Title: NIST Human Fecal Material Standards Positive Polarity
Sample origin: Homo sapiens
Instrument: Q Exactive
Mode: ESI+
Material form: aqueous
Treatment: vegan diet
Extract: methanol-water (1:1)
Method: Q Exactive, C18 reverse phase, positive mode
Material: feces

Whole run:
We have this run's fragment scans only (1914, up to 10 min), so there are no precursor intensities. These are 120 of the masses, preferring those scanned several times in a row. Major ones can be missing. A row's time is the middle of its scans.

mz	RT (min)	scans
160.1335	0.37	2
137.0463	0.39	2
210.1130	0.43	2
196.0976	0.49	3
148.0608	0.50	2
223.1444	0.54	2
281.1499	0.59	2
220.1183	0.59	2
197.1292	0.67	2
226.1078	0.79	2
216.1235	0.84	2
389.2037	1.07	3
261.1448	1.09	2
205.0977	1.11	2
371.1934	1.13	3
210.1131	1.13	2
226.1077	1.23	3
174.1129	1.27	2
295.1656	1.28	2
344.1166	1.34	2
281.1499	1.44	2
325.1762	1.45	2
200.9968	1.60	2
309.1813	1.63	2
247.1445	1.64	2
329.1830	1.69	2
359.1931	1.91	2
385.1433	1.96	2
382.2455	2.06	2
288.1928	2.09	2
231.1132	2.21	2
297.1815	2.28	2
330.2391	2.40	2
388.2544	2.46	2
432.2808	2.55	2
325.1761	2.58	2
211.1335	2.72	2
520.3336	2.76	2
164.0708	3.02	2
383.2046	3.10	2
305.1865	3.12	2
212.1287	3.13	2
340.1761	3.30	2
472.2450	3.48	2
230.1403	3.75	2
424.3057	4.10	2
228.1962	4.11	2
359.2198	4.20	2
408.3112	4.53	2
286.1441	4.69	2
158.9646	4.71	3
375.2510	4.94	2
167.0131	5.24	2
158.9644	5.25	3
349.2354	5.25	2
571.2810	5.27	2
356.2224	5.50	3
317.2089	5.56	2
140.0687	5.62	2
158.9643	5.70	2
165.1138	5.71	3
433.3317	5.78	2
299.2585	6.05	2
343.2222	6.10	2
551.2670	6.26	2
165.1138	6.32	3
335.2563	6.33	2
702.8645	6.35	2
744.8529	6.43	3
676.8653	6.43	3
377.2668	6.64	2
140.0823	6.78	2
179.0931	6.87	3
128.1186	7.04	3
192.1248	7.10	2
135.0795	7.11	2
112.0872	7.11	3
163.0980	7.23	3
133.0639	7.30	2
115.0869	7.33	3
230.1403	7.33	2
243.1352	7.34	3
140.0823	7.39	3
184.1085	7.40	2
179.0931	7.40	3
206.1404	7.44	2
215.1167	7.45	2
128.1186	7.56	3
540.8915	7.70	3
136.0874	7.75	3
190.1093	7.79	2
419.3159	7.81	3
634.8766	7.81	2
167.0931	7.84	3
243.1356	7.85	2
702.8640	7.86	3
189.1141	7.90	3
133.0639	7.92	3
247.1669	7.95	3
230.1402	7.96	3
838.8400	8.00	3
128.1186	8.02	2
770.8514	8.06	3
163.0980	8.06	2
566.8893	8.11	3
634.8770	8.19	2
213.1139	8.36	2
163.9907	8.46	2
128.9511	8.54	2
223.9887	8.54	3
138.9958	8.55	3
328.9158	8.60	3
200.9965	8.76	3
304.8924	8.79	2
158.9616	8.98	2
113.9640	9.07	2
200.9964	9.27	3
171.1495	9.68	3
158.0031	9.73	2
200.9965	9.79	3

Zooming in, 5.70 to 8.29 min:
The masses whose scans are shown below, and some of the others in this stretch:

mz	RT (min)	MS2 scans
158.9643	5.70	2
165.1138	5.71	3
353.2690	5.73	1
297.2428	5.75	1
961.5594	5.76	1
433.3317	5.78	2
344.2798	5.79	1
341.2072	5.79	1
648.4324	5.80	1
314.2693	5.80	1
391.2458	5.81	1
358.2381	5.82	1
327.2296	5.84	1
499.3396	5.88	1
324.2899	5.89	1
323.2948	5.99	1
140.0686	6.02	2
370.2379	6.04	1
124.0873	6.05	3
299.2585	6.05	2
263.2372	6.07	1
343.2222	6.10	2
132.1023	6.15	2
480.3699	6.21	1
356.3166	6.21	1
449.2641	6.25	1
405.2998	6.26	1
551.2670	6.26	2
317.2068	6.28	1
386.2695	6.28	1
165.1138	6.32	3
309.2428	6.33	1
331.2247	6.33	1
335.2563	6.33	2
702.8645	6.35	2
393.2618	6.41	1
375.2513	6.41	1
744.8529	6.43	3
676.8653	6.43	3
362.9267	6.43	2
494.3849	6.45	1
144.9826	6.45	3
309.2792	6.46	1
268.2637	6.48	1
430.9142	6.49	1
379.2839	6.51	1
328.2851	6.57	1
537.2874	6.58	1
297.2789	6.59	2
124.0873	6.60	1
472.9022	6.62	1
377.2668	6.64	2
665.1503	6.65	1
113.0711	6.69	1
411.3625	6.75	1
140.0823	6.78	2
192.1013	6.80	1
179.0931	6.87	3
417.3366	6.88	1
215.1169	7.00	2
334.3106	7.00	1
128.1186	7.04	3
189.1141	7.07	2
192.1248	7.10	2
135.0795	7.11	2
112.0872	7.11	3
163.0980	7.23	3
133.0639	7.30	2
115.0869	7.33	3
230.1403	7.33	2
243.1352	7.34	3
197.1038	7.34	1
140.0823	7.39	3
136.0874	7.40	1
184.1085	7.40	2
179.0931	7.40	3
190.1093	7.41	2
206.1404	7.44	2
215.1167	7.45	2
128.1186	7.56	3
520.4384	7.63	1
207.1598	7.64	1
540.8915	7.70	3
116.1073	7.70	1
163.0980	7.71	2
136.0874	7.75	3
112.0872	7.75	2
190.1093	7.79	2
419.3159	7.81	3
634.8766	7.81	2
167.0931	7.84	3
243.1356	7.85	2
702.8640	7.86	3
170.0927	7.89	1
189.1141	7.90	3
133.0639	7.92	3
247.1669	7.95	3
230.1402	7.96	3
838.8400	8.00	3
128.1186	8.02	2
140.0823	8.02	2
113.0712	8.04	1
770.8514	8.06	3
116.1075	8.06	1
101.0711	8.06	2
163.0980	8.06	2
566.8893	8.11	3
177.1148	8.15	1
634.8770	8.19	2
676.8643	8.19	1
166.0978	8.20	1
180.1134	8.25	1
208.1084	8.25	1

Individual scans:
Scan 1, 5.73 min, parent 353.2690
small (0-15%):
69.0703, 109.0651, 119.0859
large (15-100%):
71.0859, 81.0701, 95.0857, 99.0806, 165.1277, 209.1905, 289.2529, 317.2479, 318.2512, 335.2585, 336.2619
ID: C21H37O4+; most likely C21H36O4 as [M+H]+. No structure assigned. (p = 0.92).
Peaks:
69.0703: C5H9+
71.0859: C5H11+
81.0701: C6H9+
95.0857: C7H11+
99.0806: C6H11O+
109.0651: C7H9O+
119.0859: C9H11+
165.1277: C11H17O+
209.1905: C14H25O+
289.2529: C20H33O+
317.2479: C21H33O2+
335.2585: C21H35O3+

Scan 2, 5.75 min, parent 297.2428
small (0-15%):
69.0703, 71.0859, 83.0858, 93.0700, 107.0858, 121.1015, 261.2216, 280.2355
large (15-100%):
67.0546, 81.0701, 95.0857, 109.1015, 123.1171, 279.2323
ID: Ion formula C18H33O3+; adduct and structure open. (p = 1.00).
Peaks:
67.0546: C5H7+
69.0703: C5H9+
71.0859: C5H11+
81.0701: C6H9+
83.0858: C6H11+
93.0700: C7H9+
95.0857: C7H11+
107.0858: C8H11+
109.1015: C8H13+
121.1015: C9H13+
123.1171: C9H15+
261.2216: C18H29O+
279.2323: C18H31O2+

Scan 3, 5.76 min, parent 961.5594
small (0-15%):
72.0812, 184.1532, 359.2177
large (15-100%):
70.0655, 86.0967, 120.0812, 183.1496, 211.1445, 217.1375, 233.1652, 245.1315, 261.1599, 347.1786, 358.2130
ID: C51H77N8O8S+; most likely C51H76N8O8S as [M+H]+. No structure assigned. (p = 0.91). Likely class: Carboxylic acids and derivatives.
Peaks:
70.0655: C4H8N+
72.0812: C4H10N+
86.0967: C5H12N+
120.0812: C8H10N+
183.1496: C10H19N2O+
217.1375: C10H21N2OS+
233.1652: C14H21N2O+
261.1599: C15H21N2O2+

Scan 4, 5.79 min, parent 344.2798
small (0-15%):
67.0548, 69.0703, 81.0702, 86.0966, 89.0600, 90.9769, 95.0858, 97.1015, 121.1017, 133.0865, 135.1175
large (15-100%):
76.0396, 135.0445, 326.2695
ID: Ion formula C19H38NO4+; adduct and structure open. (p = 1.00). Likely class: Carboxylic acids and derivatives.
Peaks:
67.0548: C5H7+
69.0703: C5H9+
76.0396: C2H6NO2+
81.0702: C6H9+
86.0966: C5H12N+
95.0858: C7H11+
97.1015: C7H13+
121.1017: C9H13+
135.0445: C8H7O2+
135.1175: C10H15+
326.2695: C19H36NO3+

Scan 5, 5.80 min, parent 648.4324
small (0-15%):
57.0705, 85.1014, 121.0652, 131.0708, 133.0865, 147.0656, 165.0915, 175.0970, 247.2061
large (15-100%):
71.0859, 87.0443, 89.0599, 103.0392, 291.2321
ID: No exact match. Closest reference: Nonoxynol-9, CCCCCCCCCc1ccc(OCCOCCOCCOCCOCCOCCOCCOCCOCCO)cc1 ([M+NH4]+ 634.4525), shifted by +13.9793 (+O -H2). That gives C33H58O11 ([M+NH4]+). Treat the relationship as a lead only.
Peaks:
57.0705: C4H9+
71.0859: C5H11+
85.1014: C6H13+
87.0443: C4H7O2+
89.0599: C4H9O2+
103.0392: C4H7O3+
121.0652: C8H9O+
131.0708: C6H11O3+
133.0865: C6H13O3+
147.0656: C6H11O4+
165.0915: C10H13O2+
175.0970: C8H15O4+
247.2061: C17H27O+
291.2321: C19H31O2+

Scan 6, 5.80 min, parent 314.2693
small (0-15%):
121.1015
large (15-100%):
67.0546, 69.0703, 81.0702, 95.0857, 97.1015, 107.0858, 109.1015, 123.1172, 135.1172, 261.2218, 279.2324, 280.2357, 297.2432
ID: Ion formula C18H36NO3+; adduct and structure open. (p = 1.00).
Peaks:
67.0546: C5H7+
69.0703: C5H9+
81.0702: C6H9+
95.0857: C7H11+
97.1015: C7H13+
107.0858: C8H11+
109.1015: C8H13+
121.1015: C9H13+
123.1172: C9H15+
135.1172: C10H15+
261.2218: C18H29O+
279.2324: C18H31O2+
297.2432: C18H33O3+

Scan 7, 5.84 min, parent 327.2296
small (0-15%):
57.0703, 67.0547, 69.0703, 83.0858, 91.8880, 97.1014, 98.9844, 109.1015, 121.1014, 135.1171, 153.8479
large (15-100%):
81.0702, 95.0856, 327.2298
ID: Fragments with one fitting formula: 135.1171 C10H15+, 121.1014 C9H13+, 109.1015 C8H13+, 97.1014 C7H13+, 95.0856 C7H11+, 83.0858 C6H11+, 81.0702 C6H9+, 69.0703 C5H9+, 67.0547 C5H7+, 57.0703 C4H9+. No formula scored well. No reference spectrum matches.

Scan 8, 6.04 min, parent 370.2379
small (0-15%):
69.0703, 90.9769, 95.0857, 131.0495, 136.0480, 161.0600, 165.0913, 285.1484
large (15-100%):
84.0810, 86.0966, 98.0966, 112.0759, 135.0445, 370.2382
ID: C23H32NO3+; most likely C23H31NO3 as [M+H]+. No structure assigned. (p = 0.99). Likely class: Benzodioxoles.
Peaks:
69.0703: C5H9+
84.0810: C5H10N+
86.0966: C5H12N+
95.0857: C7H11+
98.0966: C6H12N+
112.0759: C6H10NO+
131.0495: C9H7O+
135.0445: C8H7O2+
161.0600: C10H9O2+
165.0913: C10H13O2+
285.1484: C18H21O3+
370.2382: C23H32NO3+ (precursor)
Structure candidates for C23H31NO3 [M+H]+, most likely first:
O=C(C=CCCCCCCC=Cc1ccc2c(c1)OCO2)N1CCCCC1 (47%)
none of these (53%)

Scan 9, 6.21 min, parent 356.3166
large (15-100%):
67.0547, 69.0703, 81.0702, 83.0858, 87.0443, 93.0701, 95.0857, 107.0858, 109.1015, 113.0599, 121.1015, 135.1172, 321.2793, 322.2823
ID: Ion formula C21H42NO3+; adduct and structure open. (p = 0.98).
Peaks:
67.0547: C5H7+
69.0703: C5H9+
81.0702: C6H9+
83.0858: C6H11+
87.0443: C4H7O2+
93.0701: C7H9+
95.0857: C7H11+
107.0858: C8H11+
109.1015: C8H13+
113.0599: C6H9O2+
121.1015: C9H13+
135.1172: C10H15+
321.2793: C21H37O2+

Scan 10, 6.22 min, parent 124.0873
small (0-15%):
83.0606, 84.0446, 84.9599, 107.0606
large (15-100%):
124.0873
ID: Best ion formula, uncertain: C6H10N3+.

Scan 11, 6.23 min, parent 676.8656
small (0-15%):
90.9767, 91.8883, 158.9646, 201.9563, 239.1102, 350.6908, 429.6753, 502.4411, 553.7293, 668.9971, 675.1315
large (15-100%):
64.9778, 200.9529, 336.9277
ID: Reads as inorganic or metal-containing ion. (p = 0.80)

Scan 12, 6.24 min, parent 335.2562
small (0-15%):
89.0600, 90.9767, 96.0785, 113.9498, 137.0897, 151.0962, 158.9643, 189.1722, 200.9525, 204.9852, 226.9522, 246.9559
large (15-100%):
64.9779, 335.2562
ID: Best ion formula, uncertain: C19H36NaO3+. This scan alone may not settle the call.

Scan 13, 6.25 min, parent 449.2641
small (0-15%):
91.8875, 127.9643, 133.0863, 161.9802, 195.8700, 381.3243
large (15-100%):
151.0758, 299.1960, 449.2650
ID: Fragments with one fitting formula: 151.0758 C9H11O2+, 133.0863 C6H13O3+. Possible markers: 133.0863 (polyethylene glycol unit). No formula scored well. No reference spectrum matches.

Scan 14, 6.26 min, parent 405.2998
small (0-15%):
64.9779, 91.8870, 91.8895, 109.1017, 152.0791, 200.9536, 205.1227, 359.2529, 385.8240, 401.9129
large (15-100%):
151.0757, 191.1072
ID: Fragments with one fitting formula: 151.0757 C9H11O2+. Candidate ion formulas, none certain: C25H41O4+, score 0.46. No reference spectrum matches.

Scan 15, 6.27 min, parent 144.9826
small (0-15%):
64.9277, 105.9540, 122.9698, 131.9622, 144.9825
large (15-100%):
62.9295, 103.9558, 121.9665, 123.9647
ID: Reads as inorganic or metal-containing ion. (p = 0.80)

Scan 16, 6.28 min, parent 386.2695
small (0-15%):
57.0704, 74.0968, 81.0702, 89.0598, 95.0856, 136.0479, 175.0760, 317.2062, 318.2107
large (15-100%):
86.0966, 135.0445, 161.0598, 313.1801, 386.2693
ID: [M+H]+ of C24H35NO3; a weak lead is CC(C)CNC(=O)C=CCCCCCCCCC=Cc1ccc2c(c1)OCO2 or something close to it. (p = 0.54). Likely class: Benzodioxoles.
Peaks:
57.0704: C4H9+
74.0968: C4H12N+
81.0702: C6H9+
86.0966: C5H12N+
95.0856: C7H11+
135.0445: C8H7O2+
161.0598: C10H9O2+
175.0760: C11H11O2+
313.1801: C20H25O3+
386.2693: C24H36NO3+ (precursor)

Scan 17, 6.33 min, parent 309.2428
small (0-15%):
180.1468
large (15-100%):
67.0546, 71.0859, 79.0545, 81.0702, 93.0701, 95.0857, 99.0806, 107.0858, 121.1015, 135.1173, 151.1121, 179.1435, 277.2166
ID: Tentatively the lipid FA 18:3;O methyl ester (C19H32O3, [M+H]+). (p = 0.65).
Peaks:
67.0546: C5H7+
71.0859: C5H11+
79.0545: C6H7+
81.0702: C6H9+
93.0701: C7H9+
95.0857: C7H11+
99.0806: C6H11O+
107.0858: C8H11+
121.1015: C9H13+
135.1173: C10H15+
151.1121: C10H15O+
179.1435: C12H19O+
277.2166: C18H29O2+

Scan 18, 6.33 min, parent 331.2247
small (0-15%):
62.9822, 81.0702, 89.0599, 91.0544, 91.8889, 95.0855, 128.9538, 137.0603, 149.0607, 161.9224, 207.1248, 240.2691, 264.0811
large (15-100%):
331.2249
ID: Comes out with scan 17, and together they fit one molecule, C19H32O3, as [M+H]+ there and [M+Na]+ here. So this ion is probably C19H32NaO3+.

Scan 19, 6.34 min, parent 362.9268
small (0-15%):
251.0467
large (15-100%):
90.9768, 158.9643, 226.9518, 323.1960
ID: Reads as salt cluster ion. (p = 0.94)

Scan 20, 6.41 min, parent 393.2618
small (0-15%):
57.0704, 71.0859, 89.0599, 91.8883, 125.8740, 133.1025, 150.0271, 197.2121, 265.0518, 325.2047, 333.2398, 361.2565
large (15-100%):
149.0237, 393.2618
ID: Best ion formula, uncertain: C21H38NaO5+. Another ion of the same compound would help confirm this.

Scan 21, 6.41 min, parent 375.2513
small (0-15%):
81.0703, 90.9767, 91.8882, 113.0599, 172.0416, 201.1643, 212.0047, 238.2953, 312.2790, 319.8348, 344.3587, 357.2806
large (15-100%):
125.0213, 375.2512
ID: Best ion formula, uncertain: C21H36NaO4+. This scan alone may not settle the call.

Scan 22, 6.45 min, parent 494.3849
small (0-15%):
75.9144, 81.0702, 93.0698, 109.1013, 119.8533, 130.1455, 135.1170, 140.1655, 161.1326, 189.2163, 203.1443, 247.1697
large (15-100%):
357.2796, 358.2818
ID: Best ion formula, uncertain: C29H52NO5+. This scan alone may not settle the call. Some main peaks are unassigned, so the spectrum may be mixed.

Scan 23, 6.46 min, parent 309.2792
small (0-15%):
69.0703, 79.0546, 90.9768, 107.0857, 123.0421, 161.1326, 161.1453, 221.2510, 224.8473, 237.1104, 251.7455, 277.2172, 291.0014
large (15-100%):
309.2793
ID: C20H37O2+; most likely C20H36O2 as [M+H]+. No structure assigned.

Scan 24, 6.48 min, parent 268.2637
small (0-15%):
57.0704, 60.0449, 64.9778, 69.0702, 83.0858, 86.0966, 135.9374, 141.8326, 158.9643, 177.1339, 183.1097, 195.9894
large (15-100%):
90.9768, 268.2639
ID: Best ion formula, uncertain: C17H34NO+. The call may need more than this one scan.

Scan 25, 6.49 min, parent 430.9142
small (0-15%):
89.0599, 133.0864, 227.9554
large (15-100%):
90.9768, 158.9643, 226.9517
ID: Reads as salt cluster ion. (p = 0.84)

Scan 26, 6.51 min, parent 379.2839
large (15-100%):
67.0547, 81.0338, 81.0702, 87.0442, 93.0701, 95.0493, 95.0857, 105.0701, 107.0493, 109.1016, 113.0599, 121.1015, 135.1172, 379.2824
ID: Best ion formula, uncertain: C23H39O4+. (p = 0.51).
Peaks:
67.0547: C5H7+
81.0338: C5H5O+
81.0702: C6H9+
87.0442: C4H7O2+
93.0701: C7H9+
95.0493: C6H7O+
95.0857: C7H11+
105.0701: C8H9+
107.0493: C7H7O+
109.1016: C8H13+
113.0599: C6H9O2+
121.1015: C9H13+
135.1172: C10H15+
379.2824: C23H39O4+ (precursor)
Structure candidates for C23H38O4 [M+H]+, most likely first:
Persenone A, CCCCCC=CCC=CCCCCCC=CC(=O)CC(O)COC(C)=O (20%)
none of these (80%)

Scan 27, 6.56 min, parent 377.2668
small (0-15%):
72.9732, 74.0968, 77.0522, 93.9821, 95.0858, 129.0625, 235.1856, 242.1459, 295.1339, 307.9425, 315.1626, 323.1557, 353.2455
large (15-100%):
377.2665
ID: Best ion formula, uncertain: C21H38NaO4+. This scan alone may not settle the call.

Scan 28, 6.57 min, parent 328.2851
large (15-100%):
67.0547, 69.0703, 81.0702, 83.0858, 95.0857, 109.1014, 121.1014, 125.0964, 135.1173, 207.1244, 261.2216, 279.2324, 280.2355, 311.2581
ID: Tentatively the lipid FA 18:2;O methyl ester (C19H34O3, [M+NH4]+). (p = 0.56).
Peaks:
67.0547: C5H7+
69.0703: C5H9+
81.0702: C6H9+
83.0858: C6H11+
95.0857: C7H11+
109.1014: C8H13+
121.1014: C9H13+
125.0964: C8H13O+
135.1173: C10H15+
261.2216: C18H29O+
279.2324: C18H31O2+
311.2581: C19H35O3+

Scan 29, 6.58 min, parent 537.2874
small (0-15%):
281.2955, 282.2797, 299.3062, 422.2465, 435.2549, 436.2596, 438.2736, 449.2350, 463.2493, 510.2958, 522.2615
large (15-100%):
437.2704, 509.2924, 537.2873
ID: Best ion formula, uncertain: C33H37N4O3+. (p = 0.56).
Peaks:
422.2465: C28H30N4+•
435.2549: C29H31N4+
437.2704: C29H33N4+
449.2350: C29H29N4O+
463.2493: C30H31N4O+
509.2924: C32H37N4O2+
537.2873: C33H37N4O3+ (precursor)

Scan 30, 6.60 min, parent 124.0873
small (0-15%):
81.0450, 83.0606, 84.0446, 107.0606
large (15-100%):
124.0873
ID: Ion formula C6H10N3+; adduct and structure open.

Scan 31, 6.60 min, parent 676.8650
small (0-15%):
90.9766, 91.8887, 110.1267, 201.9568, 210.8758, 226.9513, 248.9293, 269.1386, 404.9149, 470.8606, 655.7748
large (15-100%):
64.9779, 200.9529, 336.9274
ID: Reads as inorganic or metal-containing ion. (p = 0.80)

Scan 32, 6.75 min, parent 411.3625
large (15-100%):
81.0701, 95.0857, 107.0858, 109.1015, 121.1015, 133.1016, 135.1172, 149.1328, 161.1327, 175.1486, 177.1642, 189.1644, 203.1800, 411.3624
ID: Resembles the [M+H-H2O]+ spectrum of Katonic acid methyl ester (COC(=O)C1(C)CCC2(C)CCC3(C)C(=CCC4C5(C)CCC(O)C(C)(C)C5CCC43C)C2C1, m/z 453.3727); the precursor differs by -C2H2O. That gives C29H47O+. Treat the relationship as a lead only.
Peaks:
81.0701: C6H9+
95.0857: C7H11+
107.0858: C8H11+
109.1015: C8H13+
121.1015: C9H13+
133.1016: C10H13+
135.1172: C10H15+
149.1328: C11H17+
161.1327: C12H17+
175.1486: C13H19+
177.1642: C13H21+
189.1644: C14H21+
203.1800: C15H23+
411.3624: C29H47O+ (precursor)

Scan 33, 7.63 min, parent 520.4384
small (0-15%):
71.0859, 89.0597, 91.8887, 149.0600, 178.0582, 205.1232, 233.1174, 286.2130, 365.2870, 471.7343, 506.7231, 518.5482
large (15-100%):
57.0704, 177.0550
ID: Fragments with one fitting formula: 89.0597 C4H9O2+, 71.0859 C5H11+, 57.0704 C4H9+. Candidate ion formulas, none certain: C29H62NO4S+, score 0.10. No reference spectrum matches.

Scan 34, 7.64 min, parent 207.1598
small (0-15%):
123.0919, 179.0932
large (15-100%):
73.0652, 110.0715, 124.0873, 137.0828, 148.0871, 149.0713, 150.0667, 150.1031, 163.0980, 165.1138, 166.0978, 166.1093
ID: Best ion formula, uncertain: C10H23O4+. The call may need more than this one scan. Some main peaks are unassigned, so the spectrum may be mixed.

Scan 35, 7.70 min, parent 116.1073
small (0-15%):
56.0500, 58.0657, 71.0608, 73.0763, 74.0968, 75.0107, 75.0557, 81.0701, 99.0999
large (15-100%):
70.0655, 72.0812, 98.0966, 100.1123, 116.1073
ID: Ion formula C6H14NO+; adduct and structure open. (p = 1.00).
Peaks:
56.0500: C3H6N+
58.0657: C3H8N+
70.0655: C4H8N+
72.0812: C4H10N+
74.0968: C4H12N+
81.0701: C6H9+
98.0966: C6H12N+
116.1073: C6H14NO+ (precursor)

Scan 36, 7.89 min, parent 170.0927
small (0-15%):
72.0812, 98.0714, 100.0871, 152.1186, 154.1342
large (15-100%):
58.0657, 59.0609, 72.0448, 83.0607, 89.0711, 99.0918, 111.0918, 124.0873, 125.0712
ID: C7H12N3O2+; most likely C7H11N3O2 as [M+H]+. No structure assigned. (p = 0.77).
Peaks:
58.0657: C3H8N+
59.0609: C2H7N2+
72.0448: C3H6NO+
72.0812: C4H10N+
83.0607: C4H7N2+
89.0711: C3H9N2O+
98.0714: C4H8N3+
99.0918: C5H11N2+
100.0871: C4H10N3+
111.0918: C6H11N2+
124.0873: C6H10N3+
125.0712: C6H9N2O+
Structure candidates, most likely first:
1-Methyl-L-histidine, Cn1cnc(CC(N)C(=O)O)c1 as [M+H]+ (6%)
3-methylhistidine, C[n+]1c[nH]cc1CC(N)C(=O)O as [M+H]+ (6%)
2-(1H-imidazol-5-ylmethylamino)propanoic acid, CC(NCc1cnc[nH]1)C(=O)O as [M+H]+ (4%)
none of these (84%)

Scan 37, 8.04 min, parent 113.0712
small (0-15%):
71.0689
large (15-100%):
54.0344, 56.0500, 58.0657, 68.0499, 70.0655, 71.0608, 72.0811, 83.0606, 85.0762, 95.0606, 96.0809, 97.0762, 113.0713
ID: C5H9N2O+; most likely C5H8N2O as [M+H]+. No structure assigned. (p = 0.75).
Peaks:
54.0344: C3H4N+
56.0500: C3H6N+
58.0657: C3H8N+
68.0499: C4H6N+
70.0655: C4H8N+
71.0608: C3H7N2+
83.0606: C4H7N2+
85.0762: C4H9N2+
95.0606: C5H7N2+
113.0713: C5H9N2O+ (precursor)

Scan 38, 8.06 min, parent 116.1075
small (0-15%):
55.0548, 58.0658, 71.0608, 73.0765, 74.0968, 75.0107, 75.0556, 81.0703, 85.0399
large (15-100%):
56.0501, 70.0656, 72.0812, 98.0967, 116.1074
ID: Ion formula C6H14NO+; adduct and structure open. (p = 1.00).
Peaks:
55.0548: C4H7+
56.0501: C3H6N+
58.0658: C3H8N+
70.0656: C4H8N+
72.0812: C4H10N+
74.0968: C4H12N+
81.0703: C6H9+
98.0967: C6H12N+
116.1074: C6H14NO+ (precursor)

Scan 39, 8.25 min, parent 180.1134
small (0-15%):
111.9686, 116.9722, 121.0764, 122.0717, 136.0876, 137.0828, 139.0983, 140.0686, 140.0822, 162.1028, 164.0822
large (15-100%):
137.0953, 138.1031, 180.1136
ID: C9H14N3O+; most likely C9H13N3O as [M+H]+. No structure assigned. (p = 0.89).
Peaks:
121.0764: C7H9N2+
122.0717: C6H8N3+
136.0876: C7H10N3+
137.0953: C7H11N3+•
138.1031: C7H12N3+
140.0822: C6H10N3O+
162.1028: C9H12N3+
164.0822: C8H10N3O+
180.1136: C9H14N3O+ (precursor)

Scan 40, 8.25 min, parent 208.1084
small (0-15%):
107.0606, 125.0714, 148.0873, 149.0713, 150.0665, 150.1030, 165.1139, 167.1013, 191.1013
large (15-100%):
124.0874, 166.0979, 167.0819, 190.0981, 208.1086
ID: Ion formula C10H14N3O2+; adduct and structure open. (p = 1.00).
Peaks:
107.0606: C6H7N2+
124.0874: C6H10N3+
125.0714: C6H9N2O+
148.0873: C8H10N3+
149.0713: C8H9N2O+
150.0665: C7H8N3O+
150.1030: C8H12N3+
166.0979: C8H12N3O+
167.0819: C8H11N2O2+
190.0981: C10H12N3O+
208.1086: C10H14N3O2+ (precursor)

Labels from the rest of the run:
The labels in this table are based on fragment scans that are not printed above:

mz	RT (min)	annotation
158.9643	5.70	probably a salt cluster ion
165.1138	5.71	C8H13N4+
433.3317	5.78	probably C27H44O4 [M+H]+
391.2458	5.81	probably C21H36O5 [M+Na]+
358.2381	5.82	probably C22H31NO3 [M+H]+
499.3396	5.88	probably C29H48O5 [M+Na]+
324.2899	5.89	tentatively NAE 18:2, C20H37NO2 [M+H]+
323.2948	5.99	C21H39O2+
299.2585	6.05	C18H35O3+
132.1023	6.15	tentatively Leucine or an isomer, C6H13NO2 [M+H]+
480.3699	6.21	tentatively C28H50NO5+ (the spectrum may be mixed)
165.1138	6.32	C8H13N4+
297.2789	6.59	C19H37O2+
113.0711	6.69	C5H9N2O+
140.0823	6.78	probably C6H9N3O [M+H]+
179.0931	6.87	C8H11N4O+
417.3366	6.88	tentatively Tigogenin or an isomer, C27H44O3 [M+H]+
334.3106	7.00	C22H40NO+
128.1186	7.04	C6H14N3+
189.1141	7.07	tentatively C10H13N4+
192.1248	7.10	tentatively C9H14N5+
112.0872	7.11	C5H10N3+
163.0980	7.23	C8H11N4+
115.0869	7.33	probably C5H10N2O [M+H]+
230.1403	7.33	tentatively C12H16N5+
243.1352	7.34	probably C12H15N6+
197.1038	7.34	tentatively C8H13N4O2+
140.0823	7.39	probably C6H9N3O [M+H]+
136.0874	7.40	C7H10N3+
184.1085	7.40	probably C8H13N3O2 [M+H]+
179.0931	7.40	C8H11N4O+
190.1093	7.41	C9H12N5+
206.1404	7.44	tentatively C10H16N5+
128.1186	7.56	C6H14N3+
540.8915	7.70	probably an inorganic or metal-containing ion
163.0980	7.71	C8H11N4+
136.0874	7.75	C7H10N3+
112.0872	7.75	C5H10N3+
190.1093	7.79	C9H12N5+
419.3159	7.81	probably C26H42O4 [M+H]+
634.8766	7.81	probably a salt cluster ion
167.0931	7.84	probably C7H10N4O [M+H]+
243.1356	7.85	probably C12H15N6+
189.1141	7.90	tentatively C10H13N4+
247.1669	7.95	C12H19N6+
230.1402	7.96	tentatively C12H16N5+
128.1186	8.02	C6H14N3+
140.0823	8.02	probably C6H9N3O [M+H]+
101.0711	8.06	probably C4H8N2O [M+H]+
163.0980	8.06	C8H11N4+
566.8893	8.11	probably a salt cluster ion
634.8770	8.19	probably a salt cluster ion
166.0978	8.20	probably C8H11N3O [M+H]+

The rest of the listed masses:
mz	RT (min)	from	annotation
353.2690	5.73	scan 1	probably C21H36O4 [M+H]+
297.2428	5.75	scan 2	C18H33O3+
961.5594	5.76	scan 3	probably C51H76N8O8S [M+H]+
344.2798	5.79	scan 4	C19H38NO4+
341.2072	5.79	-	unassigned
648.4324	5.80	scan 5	probably C33H58O11 [M+NH4]+
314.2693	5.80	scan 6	C18H36NO3+
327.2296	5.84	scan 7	unassigned
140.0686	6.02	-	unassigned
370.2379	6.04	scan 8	probably C23H31NO3 [M+H]+
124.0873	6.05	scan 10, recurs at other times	tentatively C6H10N3+ (perhaps background, or a peak's tail)
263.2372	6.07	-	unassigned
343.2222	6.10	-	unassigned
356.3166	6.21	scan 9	C21H42NO3+
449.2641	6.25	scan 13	unassigned
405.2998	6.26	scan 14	unassigned
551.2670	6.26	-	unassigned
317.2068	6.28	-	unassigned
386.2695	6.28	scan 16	tentatively CC(C)CNC(=O)C=CCCCCCCCCC=Cc1ccc2c(c1)OCO2 or an isomer, C24H35NO3 [M+H]+
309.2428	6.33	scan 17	tentatively FA 18:3;O methyl ester, C19H32O3 [M+H]+
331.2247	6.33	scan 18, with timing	probably [M+Na]+ of the molecule that gives 309.2428 (tentatively FA 18:3;O methyl ester)
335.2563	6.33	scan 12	tentatively C19H36NaO3+
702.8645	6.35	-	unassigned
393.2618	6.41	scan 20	tentatively C21H38NaO5+
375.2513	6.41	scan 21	tentatively C21H36NaO4+
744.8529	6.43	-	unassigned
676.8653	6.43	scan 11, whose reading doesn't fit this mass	unassigned
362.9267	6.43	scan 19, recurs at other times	probably a salt cluster ion (perhaps background, or a peak's tail)
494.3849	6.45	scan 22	tentatively C29H52NO5+ (the spectrum may be mixed)
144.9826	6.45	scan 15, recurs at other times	probably an inorganic or metal-containing ion (perhaps background, or a peak's tail)
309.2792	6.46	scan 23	probably C20H36O2 [M+H]+
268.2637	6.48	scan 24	tentatively C17H34NO+
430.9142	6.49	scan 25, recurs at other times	probably a salt cluster ion (perhaps background, or a peak's tail)
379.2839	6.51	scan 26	tentatively C23H39O4+
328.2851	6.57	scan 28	tentatively FA 18:2;O methyl ester, C19H34O3 [M+NH4]+
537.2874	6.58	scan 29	tentatively C33H37N4O3+
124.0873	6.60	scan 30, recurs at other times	probably C6H10N3+ (perhaps background, or a peak's tail)
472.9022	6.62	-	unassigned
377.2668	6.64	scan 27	tentatively C21H38NaO4+
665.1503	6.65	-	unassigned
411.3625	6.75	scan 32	C29H47O+
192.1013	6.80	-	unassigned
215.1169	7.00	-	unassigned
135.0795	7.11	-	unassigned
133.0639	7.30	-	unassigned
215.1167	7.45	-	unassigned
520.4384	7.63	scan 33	unassigned
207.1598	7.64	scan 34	tentatively C10H23O4+ (the spectrum may be mixed)
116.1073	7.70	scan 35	C6H14NO+
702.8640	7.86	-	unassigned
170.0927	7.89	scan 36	probably C7H11N3O2 [M+H]+
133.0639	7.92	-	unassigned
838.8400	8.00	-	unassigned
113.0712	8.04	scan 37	probably C5H8N2O [M+H]+
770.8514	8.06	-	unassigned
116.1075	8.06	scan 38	C6H14NO+
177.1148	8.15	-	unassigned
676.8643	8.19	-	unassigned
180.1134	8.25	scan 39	probably C9H13N3O [M+H]+
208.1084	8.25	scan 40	C10H14N3O2+

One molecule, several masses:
- At 6.33 min, 2 masses probably come from one molecule, tentatively FA 18:3;O methyl ester (C19H32O3): 309.2428 [M+H]+ and 331.2247 [M+Na]+.